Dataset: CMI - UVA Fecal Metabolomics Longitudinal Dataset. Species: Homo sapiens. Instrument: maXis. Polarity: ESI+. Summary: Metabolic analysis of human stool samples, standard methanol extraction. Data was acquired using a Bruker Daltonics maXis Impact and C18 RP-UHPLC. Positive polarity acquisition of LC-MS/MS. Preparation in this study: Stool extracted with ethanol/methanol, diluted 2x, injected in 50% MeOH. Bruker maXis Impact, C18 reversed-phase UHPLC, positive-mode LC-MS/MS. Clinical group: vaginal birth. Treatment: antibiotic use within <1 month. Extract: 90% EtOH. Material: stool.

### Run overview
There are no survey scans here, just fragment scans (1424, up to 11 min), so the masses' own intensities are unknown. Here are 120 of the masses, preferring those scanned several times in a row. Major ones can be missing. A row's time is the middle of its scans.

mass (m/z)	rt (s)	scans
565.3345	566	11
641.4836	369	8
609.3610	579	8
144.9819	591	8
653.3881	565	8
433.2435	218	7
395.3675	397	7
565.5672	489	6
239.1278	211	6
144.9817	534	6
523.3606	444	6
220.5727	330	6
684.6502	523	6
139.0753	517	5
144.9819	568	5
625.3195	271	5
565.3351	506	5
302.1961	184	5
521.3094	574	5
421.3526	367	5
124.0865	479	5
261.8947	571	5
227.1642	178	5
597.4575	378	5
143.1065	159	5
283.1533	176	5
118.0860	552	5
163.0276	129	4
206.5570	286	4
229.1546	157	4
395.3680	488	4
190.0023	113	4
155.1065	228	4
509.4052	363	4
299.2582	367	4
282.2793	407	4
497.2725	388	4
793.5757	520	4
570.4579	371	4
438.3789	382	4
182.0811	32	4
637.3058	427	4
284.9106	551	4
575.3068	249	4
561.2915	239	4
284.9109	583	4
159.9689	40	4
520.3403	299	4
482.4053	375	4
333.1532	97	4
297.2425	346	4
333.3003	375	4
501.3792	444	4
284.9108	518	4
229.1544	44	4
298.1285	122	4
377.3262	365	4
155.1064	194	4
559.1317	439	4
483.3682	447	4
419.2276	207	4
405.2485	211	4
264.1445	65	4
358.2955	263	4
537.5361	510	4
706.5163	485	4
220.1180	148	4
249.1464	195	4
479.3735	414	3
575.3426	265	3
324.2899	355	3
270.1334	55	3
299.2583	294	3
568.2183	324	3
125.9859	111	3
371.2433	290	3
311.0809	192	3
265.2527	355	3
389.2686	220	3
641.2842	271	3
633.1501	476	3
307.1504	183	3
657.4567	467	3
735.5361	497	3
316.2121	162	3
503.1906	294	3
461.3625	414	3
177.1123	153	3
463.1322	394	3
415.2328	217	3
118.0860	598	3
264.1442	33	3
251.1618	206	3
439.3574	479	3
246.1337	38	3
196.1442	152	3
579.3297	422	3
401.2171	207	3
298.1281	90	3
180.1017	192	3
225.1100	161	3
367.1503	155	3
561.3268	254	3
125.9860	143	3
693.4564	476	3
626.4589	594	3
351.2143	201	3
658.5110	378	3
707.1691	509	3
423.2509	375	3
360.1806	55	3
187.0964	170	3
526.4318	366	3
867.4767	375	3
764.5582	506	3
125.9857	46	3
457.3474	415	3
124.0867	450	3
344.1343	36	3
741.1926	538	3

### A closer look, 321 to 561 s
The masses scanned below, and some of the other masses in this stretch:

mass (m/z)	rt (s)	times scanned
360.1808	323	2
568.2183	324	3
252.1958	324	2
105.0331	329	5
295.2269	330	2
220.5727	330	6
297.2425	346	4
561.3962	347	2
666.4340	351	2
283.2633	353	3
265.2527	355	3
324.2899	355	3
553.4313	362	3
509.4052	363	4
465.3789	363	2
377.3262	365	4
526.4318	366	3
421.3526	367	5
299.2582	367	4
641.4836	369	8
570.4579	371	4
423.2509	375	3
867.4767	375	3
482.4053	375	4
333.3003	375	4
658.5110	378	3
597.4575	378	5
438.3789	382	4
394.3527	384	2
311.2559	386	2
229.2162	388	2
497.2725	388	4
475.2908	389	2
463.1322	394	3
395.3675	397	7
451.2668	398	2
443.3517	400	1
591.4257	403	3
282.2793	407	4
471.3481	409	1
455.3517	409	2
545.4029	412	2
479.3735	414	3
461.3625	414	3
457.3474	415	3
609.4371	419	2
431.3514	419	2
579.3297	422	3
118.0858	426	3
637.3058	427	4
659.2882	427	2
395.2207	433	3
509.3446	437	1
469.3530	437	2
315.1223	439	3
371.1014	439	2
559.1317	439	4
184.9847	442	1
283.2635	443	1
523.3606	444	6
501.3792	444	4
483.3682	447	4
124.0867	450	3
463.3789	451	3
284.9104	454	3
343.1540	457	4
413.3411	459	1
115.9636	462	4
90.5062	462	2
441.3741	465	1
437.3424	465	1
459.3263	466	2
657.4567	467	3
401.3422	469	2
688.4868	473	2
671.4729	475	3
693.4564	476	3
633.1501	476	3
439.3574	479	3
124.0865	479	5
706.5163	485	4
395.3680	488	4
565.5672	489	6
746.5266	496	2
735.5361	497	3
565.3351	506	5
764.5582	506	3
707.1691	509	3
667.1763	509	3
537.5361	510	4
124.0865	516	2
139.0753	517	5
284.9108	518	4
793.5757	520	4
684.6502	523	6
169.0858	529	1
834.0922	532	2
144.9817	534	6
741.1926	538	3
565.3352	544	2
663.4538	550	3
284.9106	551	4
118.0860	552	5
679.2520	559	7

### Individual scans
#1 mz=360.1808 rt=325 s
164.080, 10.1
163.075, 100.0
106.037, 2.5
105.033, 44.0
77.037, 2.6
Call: Likely Di(propylene glycol) dibenzoate, CC(COCC(C)OC(=O)c1ccccc1)OC(=O)c1ccccc1 or a close isomer (C20H22O5, [M+NH4]+). Class: Benzene and substituted derivatives.
Peaks:
  m/z 105.033 C7H5O+
  m/z 163.075 C10H11O2+ (loss of C10H15NO3)
Ranked candidates for C20H22O5 [M+NH4]+:
  Di(propylene glycol) dibenzoate, CC(COCC(C)OC(=O)c1ccccc1)OC(=O)c1ccccc1, p=0.31
  2-(2-benzoyloxypropoxy)propyl benzoate, CC(COC(=O)c1ccccc1)OCC(C)OC(=O)c1ccccc1, p=0.14
  2-(1-benzoyloxypropan-2-yloxy)propyl benzoate, CC(COC(=O)c1ccccc1)OC(C)COC(=O)c1ccccc1, p=0.06
  3-(3-benzoyloxypropoxy)propyl benzoate, O=C(OCCCOCCCOC(=O)c1ccccc1)c1ccccc1, p=0.04
  not listed, p=0.45

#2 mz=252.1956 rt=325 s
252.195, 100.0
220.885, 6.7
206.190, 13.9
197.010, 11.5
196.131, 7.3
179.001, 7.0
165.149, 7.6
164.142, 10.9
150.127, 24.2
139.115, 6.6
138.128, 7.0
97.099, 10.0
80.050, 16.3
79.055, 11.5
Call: The ion is C15H26NO2+.

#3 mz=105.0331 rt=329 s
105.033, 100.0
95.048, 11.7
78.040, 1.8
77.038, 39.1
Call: The ion is C7H5O+. This scan alone may not settle the call.
Peaks:
  m/z 77.038 C6H5+ (loss of CO)
  m/z 105.033 C7H5O+ precursor
Ranked candidates for C7H4O [M+H]+:
  bicyclo[3.1.0]hexa-1,3,5-triene-2-carbaldehyde, O=Cc1ccc2cc1-2, p=0.06
  bicyclo[2.2.1]hepta-1(6),3,5-trien-2-one, O=C1C=C2C=C=C1C2, p=0.03
  hept-1-en-3,5-diyn-1-one, CC#CC#CC=C=O, p=0.03
  not listed, p=0.88

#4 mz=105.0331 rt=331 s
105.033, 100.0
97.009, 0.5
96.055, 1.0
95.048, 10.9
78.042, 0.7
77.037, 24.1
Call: The ion is C7H5O+. This scan alone may not settle the call.
Peaks:
  m/z 77.037 C6H5+ (loss of CO)
  m/z 105.033 C7H5O+ precursor
Ranked candidates for C7H4O [M+H]+:
  bicyclo[3.1.0]hexa-1,3,5-triene-2-carbaldehyde, O=Cc1ccc2cc1-2, p=0.06
  bicyclo[2.2.1]hepta-1(6),3,5-trien-2-one, O=C1C=C2C=C=C1C2, p=0.03
  hept-1-en-3,5-diyn-1-one, CC#CC#CC=C=O, p=0.03
  not listed, p=0.88

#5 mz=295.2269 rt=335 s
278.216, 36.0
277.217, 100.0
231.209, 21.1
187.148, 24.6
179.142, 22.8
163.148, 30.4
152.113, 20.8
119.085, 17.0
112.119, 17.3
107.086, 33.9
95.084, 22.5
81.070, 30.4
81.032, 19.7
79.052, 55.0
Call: The ion is C18H31O3+. Much of the strong signal is not assigned to this ion.

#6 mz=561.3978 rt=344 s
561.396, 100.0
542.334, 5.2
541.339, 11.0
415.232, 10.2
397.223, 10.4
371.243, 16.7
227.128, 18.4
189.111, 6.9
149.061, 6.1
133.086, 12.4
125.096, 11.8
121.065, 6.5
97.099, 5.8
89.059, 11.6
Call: Ion C28H58NaO9+, likely [M+Na]+ of C28H58O9; structure open. This scan alone may not settle the call.
Peaks:
  m/z 89.059 C4H9O2+
  m/z 121.065 C8H9O+
  m/z 125.096 C8H13O+
  m/z 133.086 C6H13O3+
  m/z 189.111 C9H17O4+
  m/z 227.128 C12H19O4+
  m/z 561.396 C28H58NaO9+ precursor
Ranked candidates for C28H58O9 [M+Na]+:
  Octaethylene glycol monododecyl ether, CCCCCCCCCCCCOCCOCCOCCOCCOCCOCCOCCOCCO, p=0.37
  not listed, p=0.63

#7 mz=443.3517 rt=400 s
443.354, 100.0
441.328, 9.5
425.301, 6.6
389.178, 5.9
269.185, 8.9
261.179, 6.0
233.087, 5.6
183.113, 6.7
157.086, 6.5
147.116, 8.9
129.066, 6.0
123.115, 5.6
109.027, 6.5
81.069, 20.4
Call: Best ion formula, uncertain: C29H47O3+.

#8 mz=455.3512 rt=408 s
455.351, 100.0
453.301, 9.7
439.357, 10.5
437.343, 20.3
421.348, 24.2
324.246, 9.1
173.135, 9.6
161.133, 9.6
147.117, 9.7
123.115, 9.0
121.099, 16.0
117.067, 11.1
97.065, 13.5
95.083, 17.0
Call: The ion is C30H47O3+.

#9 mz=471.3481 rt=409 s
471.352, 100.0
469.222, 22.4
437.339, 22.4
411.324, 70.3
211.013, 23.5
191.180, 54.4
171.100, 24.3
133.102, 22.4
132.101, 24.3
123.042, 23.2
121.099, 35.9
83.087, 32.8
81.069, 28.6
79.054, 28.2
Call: Neutral losses: C2H4O2 to 411.324. By mass alone: 81.069 C6H9+, 79.054 C6H7+. No confident formula. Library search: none.

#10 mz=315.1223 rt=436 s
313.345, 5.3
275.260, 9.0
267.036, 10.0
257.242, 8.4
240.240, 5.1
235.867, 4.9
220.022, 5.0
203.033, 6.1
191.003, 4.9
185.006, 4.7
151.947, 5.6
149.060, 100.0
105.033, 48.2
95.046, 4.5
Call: Tentatively Diethylene glycol dibenzoate, O=C(OCCOCCOC(=O)c1ccccc1)c1ccccc1 (C18H18O5, [M+H]+).
Peaks:
  m/z 105.033 C7H5O+
  m/z 149.060 C9H9O2+ (loss of C9H10O3)
  m/z 203.033 C11H7O4+ (loss of C7H12O)
Ranked candidates for C18H18O5 [M+H]+:
  Diethylene glycol dibenzoate, O=C(OCCOCCOC(=O)c1ccccc1)c1ccccc1, p=0.59
  not listed, p=0.41

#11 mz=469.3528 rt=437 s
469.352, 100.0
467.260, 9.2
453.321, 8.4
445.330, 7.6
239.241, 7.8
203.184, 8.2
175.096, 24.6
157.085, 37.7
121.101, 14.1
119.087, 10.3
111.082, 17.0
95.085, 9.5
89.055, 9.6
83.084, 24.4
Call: Best ion formula, uncertain: C27H49O6+.

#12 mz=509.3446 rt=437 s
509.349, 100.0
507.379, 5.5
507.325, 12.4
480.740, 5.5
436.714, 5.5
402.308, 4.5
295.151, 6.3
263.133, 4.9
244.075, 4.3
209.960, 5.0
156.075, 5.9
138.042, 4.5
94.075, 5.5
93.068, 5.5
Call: No confident formula. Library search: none.

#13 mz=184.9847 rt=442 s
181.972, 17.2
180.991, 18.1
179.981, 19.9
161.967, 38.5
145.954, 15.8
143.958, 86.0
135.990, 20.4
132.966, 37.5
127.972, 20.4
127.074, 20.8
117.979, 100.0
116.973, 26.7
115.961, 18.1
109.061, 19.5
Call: Reads as inorganic or metal-containing ion.

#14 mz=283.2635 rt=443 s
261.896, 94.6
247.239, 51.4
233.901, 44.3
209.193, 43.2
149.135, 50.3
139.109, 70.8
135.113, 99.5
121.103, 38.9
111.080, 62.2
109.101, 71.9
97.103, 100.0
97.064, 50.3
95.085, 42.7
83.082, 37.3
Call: The ion is C18H35O2+. Much of the strong signal is not assigned to this ion.

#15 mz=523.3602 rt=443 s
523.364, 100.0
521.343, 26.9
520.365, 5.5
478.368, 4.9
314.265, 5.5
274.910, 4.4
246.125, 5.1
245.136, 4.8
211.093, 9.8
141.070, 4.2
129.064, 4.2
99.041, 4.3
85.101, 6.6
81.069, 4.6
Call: By mass alone: 141.070 C11H9+, 85.101 C6H13+. No confident formula. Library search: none.

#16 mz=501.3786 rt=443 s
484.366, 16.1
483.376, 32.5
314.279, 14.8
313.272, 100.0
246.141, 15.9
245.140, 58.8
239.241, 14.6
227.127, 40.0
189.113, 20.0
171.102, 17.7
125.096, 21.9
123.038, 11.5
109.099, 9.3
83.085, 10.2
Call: Best ion formula, uncertain: C28H53O7+.
Peaks:
  m/z 83.085 C6H11+
  m/z 125.096 C8H13O+
  m/z 189.113 C9H17O4+
  m/z 227.127 C12H19O4+
  m/z 313.272 C19H37O3+ (loss of C9H16O4)

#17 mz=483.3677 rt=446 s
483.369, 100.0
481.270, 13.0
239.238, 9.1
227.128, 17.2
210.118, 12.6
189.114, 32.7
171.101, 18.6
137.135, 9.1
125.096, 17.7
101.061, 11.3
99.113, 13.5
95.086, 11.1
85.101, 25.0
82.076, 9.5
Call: The ion is C28H51O6+. This ion alone may not settle the call.

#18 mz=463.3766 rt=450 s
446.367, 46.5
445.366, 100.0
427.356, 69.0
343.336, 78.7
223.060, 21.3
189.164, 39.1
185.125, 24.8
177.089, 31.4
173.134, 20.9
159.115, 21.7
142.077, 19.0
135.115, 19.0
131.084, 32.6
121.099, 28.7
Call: Neutral losses: H2O to 445.366, 2 H2O to 427.356. No confident formula. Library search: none.

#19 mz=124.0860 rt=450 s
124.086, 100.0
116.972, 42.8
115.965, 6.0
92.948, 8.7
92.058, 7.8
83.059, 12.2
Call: Reads as inorganic or metal-containing ion. This scan alone may not settle the call.

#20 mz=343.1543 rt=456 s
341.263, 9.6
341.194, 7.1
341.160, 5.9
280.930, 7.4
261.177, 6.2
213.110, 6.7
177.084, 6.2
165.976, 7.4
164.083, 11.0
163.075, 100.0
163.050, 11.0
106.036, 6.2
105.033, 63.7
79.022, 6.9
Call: [M+H]+ of C20H22O5; a weak lead is Di(propylene glycol) dibenzoate, CC(COCC(C)OC(=O)c1ccccc1)OC(=O)c1ccccc1 or something close to it.
Peaks:
  m/z 105.033 C7H5O+
  m/z 163.075 C10H11O2+ (loss of C10H12O3)
  m/z 164.083 C10H12O2+•
Ranked candidates for C20H22O5 [M+H]+:
  Di(propylene glycol) dibenzoate, CC(COCC(C)OC(=O)c1ccccc1)OC(=O)c1ccccc1, p=0.41
  2-(2-benzoyloxypropoxy)propyl benzoate, CC(COC(=O)c1ccccc1)OCC(C)OC(=O)c1ccccc1, p=0.22
  3-(3-benzoyloxypropoxy)propyl benzoate, O=C(OCCCOCCCOC(=O)c1ccccc1)c1ccccc1, p=0.11
  not listed, p=0.26

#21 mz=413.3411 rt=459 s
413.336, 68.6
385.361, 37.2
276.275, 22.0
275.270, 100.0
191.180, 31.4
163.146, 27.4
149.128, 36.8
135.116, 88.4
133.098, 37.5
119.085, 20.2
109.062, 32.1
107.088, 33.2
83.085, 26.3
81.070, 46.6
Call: By mass alone: 135.116 C10H15+, 119.085 C9H11+, 83.085 C6H11+, 81.070 C6H9+. No confident formula. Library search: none.

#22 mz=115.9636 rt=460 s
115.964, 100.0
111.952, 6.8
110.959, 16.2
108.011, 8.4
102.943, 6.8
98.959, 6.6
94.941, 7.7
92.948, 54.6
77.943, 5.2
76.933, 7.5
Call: Reads as inorganic or metal-containing ion.

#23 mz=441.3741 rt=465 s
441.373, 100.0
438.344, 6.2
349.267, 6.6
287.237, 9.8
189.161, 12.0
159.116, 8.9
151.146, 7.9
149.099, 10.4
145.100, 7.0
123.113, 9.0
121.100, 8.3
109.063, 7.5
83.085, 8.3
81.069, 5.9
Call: Best ion formula, uncertain: C30H49O2+.

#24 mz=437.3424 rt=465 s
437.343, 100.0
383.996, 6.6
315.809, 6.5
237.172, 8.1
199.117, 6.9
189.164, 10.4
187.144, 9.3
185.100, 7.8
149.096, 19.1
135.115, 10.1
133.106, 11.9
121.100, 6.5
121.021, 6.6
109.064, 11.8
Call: Best ion formula, uncertain: C30H45O2+.

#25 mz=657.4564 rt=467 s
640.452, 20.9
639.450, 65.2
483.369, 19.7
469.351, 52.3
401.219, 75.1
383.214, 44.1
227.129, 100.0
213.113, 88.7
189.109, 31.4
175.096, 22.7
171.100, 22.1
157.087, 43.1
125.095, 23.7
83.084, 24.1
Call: The ion is C36H65O10+. This scan alone may not settle the call.

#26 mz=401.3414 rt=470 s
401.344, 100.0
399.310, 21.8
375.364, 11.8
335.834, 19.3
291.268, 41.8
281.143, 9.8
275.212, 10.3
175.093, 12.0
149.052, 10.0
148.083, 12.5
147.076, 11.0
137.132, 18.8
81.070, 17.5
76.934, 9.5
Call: By mass alone: 137.132 C10H17+, 81.070 C6H9+. No confident formula. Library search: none.

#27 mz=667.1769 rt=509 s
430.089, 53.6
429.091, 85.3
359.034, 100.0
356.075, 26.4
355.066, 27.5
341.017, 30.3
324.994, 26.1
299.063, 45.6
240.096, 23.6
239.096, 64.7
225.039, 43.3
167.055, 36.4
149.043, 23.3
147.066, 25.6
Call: Reads as siloxane background ion. This scan alone may not settle the call.

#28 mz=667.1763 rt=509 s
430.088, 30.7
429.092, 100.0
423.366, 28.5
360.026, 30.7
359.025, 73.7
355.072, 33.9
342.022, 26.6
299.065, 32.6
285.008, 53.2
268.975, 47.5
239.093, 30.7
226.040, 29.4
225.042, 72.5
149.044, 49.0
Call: Reads as siloxane background ion. This scan alone may not settle the call.

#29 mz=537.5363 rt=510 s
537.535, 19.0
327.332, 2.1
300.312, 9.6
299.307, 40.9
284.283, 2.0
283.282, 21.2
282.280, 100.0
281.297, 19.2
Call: [M+H]+ of C34H68N2O2; a weak lead is N-[2-(hexadecanoylamino)ethyl]hexadecanamide, CCCCCCCCCCCCCCCC(=O)NCCNC(=O)CCCCCCCCCCCCCCC or something close to it. Class: Fatty Acyls. This scan alone may not settle the call.
Peaks:
  m/z 282.280 C18H36NO+
  m/z 537.535 C34H69N2O2+ precursor

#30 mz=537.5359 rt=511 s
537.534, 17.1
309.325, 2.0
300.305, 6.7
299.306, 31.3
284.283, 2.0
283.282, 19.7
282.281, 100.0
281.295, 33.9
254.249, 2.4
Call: The ion is C34H69N2O2+. This scan alone may not settle the call.

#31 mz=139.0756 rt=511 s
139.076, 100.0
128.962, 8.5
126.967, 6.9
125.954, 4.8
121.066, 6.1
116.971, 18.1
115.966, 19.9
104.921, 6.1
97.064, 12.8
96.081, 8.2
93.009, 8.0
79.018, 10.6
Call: Neutral losses: C2H2O to 97.064. By mass alone: 79.018 C5H3O+. No confident formula. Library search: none.

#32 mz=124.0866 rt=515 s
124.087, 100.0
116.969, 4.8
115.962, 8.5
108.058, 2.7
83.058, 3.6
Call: Best ion formula, uncertain: C6H10N3+.

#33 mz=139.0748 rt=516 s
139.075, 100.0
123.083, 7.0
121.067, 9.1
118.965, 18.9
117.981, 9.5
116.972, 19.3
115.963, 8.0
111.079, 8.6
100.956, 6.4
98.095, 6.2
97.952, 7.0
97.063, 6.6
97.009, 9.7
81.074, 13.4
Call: Best ion formula, uncertain: C8H11O2+. This scan alone may not settle the call.

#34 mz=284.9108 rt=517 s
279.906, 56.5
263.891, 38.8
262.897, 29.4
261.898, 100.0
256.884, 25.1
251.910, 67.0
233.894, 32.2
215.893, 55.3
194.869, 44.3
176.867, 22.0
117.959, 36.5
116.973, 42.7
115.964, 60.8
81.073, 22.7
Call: Reads as inorganic or metal-containing ion. This scan alone may not settle the call.

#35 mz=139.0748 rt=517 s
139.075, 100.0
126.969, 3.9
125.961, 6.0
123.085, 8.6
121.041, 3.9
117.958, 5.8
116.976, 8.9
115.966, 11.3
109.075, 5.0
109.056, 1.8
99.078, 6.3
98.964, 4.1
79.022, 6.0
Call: The ion is C8H11O2+. This scan alone may not settle the call.

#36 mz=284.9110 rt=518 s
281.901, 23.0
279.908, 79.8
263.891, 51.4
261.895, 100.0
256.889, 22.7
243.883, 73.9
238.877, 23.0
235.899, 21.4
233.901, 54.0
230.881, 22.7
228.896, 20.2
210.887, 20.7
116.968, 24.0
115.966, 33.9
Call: Reads as inorganic or metal-containing ion. This scan alone may not settle the call.

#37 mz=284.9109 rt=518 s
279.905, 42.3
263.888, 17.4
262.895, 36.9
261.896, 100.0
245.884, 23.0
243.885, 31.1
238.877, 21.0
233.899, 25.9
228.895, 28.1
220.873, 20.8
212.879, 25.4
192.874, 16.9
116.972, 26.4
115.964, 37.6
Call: Reads as inorganic or metal-containing ion. This scan alone may not settle the call.

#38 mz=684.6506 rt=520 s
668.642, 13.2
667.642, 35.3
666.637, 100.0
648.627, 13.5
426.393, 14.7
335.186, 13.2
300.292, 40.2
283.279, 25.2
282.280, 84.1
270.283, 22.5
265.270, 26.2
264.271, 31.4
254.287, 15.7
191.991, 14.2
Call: Likely the lipid Cer 42:0;O4 (C42H85NO5, [M+H]+).

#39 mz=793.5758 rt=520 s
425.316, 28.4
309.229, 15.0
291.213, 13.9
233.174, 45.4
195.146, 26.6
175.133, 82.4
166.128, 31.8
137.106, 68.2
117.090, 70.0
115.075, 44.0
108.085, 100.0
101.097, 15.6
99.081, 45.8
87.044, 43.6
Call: By mass alone: 137.106 C8H13N2+, 99.081 C6H11O+, 87.044 C4H7O2+. No confident formula. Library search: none.

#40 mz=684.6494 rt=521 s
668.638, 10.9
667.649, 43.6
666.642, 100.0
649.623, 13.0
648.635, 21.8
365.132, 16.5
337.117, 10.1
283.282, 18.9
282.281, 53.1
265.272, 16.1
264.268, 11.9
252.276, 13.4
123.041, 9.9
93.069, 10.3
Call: Ion C42H86NO5+, likely [M+H]+ of C42H85NO5; structure open.

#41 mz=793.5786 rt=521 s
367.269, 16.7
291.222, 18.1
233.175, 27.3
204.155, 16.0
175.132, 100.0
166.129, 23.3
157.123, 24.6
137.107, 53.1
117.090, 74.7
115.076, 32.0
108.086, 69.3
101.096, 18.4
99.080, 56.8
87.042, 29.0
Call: By mass alone: 137.107 C8H13N2+, 115.076 C6H11O2+, 101.096 C6H13O+. No confident formula. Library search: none.

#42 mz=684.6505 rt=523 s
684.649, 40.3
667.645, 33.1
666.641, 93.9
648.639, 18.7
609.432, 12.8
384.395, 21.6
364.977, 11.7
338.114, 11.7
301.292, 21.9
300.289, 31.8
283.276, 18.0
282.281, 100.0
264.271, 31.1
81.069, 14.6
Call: The ion is C42H86NO5+.

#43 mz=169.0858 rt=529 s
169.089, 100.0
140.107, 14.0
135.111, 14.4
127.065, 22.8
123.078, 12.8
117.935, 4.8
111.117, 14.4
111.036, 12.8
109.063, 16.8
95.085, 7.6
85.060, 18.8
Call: Neutral losses: C2H2O3 to 95.085. By mass alone: 95.085 C7H11+. No confident formula. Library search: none.

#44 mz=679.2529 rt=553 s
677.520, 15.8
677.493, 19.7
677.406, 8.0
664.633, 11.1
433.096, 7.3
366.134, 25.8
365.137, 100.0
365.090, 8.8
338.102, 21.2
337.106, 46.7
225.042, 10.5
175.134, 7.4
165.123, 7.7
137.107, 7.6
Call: Best ion formula, uncertain: C36H35N6O8+. This scan alone may not settle the call.
Peaks:
  m/z 137.107 C8H13N2+
  m/z 165.123 C6H17N2O3+
  m/z 225.042 C13H7NO3+•

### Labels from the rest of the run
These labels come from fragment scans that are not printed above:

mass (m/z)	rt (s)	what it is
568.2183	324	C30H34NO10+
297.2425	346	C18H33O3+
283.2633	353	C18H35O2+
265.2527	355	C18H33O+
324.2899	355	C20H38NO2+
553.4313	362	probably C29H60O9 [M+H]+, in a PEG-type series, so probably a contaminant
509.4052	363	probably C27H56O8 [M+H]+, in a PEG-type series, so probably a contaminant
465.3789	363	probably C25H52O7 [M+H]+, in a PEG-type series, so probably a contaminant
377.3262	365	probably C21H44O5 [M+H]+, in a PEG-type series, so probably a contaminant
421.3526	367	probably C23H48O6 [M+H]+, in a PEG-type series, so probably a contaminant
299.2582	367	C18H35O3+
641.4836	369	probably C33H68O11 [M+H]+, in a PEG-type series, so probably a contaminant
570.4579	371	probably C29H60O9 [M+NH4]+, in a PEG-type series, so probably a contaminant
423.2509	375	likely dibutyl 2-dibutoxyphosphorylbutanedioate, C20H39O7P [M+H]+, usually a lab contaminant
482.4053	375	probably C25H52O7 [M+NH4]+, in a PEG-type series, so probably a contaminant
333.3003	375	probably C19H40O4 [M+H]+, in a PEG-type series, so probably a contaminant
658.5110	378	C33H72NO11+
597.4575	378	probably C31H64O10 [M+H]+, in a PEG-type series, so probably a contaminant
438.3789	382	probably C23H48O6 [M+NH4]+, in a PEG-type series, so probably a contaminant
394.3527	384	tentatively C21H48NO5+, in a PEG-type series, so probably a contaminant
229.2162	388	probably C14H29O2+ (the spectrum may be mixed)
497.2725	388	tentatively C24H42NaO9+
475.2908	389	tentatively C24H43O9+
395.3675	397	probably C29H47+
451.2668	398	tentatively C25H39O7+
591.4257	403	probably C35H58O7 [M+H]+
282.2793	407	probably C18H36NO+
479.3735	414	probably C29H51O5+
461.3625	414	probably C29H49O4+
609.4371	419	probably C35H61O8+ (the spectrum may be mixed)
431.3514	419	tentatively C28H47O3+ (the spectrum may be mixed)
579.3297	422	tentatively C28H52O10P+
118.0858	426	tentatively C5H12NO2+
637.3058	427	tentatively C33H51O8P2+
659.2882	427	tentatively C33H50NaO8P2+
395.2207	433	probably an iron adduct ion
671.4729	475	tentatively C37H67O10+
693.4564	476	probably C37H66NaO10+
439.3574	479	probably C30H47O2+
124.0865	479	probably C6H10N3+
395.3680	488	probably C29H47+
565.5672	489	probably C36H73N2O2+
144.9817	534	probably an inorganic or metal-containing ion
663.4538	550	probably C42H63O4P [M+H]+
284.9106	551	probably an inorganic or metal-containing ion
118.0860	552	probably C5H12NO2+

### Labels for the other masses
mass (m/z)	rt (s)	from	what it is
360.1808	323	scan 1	likely Di(propylene glycol) dibenzoate or an isomer, C20H22O5 [M+NH4]+, usually a lab contaminant
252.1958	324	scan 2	probably C15H26NO2+
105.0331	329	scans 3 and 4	probably C7H5O+
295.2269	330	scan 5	probably C18H31O3+ (the spectrum may be mixed)
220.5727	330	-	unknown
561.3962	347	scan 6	probably C28H58O9 [M+Na]+
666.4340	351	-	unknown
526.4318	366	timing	probably [M+NH4]+ of the molecule that gives 509.4052 (C27H56O8), in a PEG-type series, so probably a contaminant
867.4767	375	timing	probably [2M+Na]+ of the molecule that gives 423.2509 (likely dibutyl 2-dibutoxyphosphorylbutanedioate), usually a lab contaminant
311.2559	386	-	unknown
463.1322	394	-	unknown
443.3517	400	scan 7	tentatively C29H47O3+
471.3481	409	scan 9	unknown
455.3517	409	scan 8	probably C30H47O3+
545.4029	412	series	likely a PEG-type polymer or detergent, one of a series 44.026 Da apart in neutral mass
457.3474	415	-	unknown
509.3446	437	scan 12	unknown
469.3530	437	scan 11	tentatively C27H49O6+
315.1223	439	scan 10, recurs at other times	tentatively Diethylene glycol dibenzoate, C18H18O5 [M+H]+, usually a lab contaminant (perhaps background, or a peak's tail)
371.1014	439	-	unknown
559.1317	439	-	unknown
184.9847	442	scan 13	probably an inorganic or metal-containing ion
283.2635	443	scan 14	probably C18H35O2+ (the spectrum may be mixed)
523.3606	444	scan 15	unknown
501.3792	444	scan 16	tentatively C28H53O7+
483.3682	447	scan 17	probably C28H51O6+
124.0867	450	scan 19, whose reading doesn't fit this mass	unknown
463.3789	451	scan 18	unknown
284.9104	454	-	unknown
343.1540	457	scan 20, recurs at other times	tentatively Di(propylene glycol) dibenzoate or an isomer, C20H22O5 [M+H]+, usually a lab contaminant (perhaps background, or a peak's tail)
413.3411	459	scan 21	unknown
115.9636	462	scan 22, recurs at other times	probably an inorganic or metal-containing ion (perhaps background, or a peak's tail)
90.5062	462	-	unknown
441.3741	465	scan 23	tentatively C30H49O2+
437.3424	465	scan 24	tentatively C30H45O2+
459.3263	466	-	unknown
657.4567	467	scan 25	probably C36H65O10+
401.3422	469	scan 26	unknown
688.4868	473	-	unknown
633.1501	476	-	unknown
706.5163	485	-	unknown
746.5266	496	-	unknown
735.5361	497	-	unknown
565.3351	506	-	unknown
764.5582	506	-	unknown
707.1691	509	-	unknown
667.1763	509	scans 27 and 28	probably a siloxane background ion
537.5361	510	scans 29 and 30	tentatively N-[2-(hexadecanoylamino)ethyl]hexadecanamide or an isomer, C34H68N2O2 [M+H]+, usually a lab contaminant
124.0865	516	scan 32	tentatively C6H10N3+
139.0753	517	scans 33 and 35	tentatively C8H11O2+
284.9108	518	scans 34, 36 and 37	probably an inorganic or metal-containing ion
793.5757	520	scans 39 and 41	unknown
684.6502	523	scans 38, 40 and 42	likely Cer 42:0;O4, C42H85NO5 [M+H]+
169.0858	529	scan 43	unknown
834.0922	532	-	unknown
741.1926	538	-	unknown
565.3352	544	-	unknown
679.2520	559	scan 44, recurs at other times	tentatively C36H35N6O8+ (perhaps background, or a peak's tail)

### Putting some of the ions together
- At 363 s, 2 masses probably come from one molecule, C27H56O8, in a PEG-type series, so probably a contaminant: 509.4052 [M+H]+ and 526.4318 [M+NH4]+.
- At 375 s, 2 masses probably come from one molecule, likely dibutyl 2-dibutoxyphosphorylbutanedioate (C20H39O7P), usually a lab contaminant: 423.2509 [M+H]+ and 867.4767 [2M+Na]+.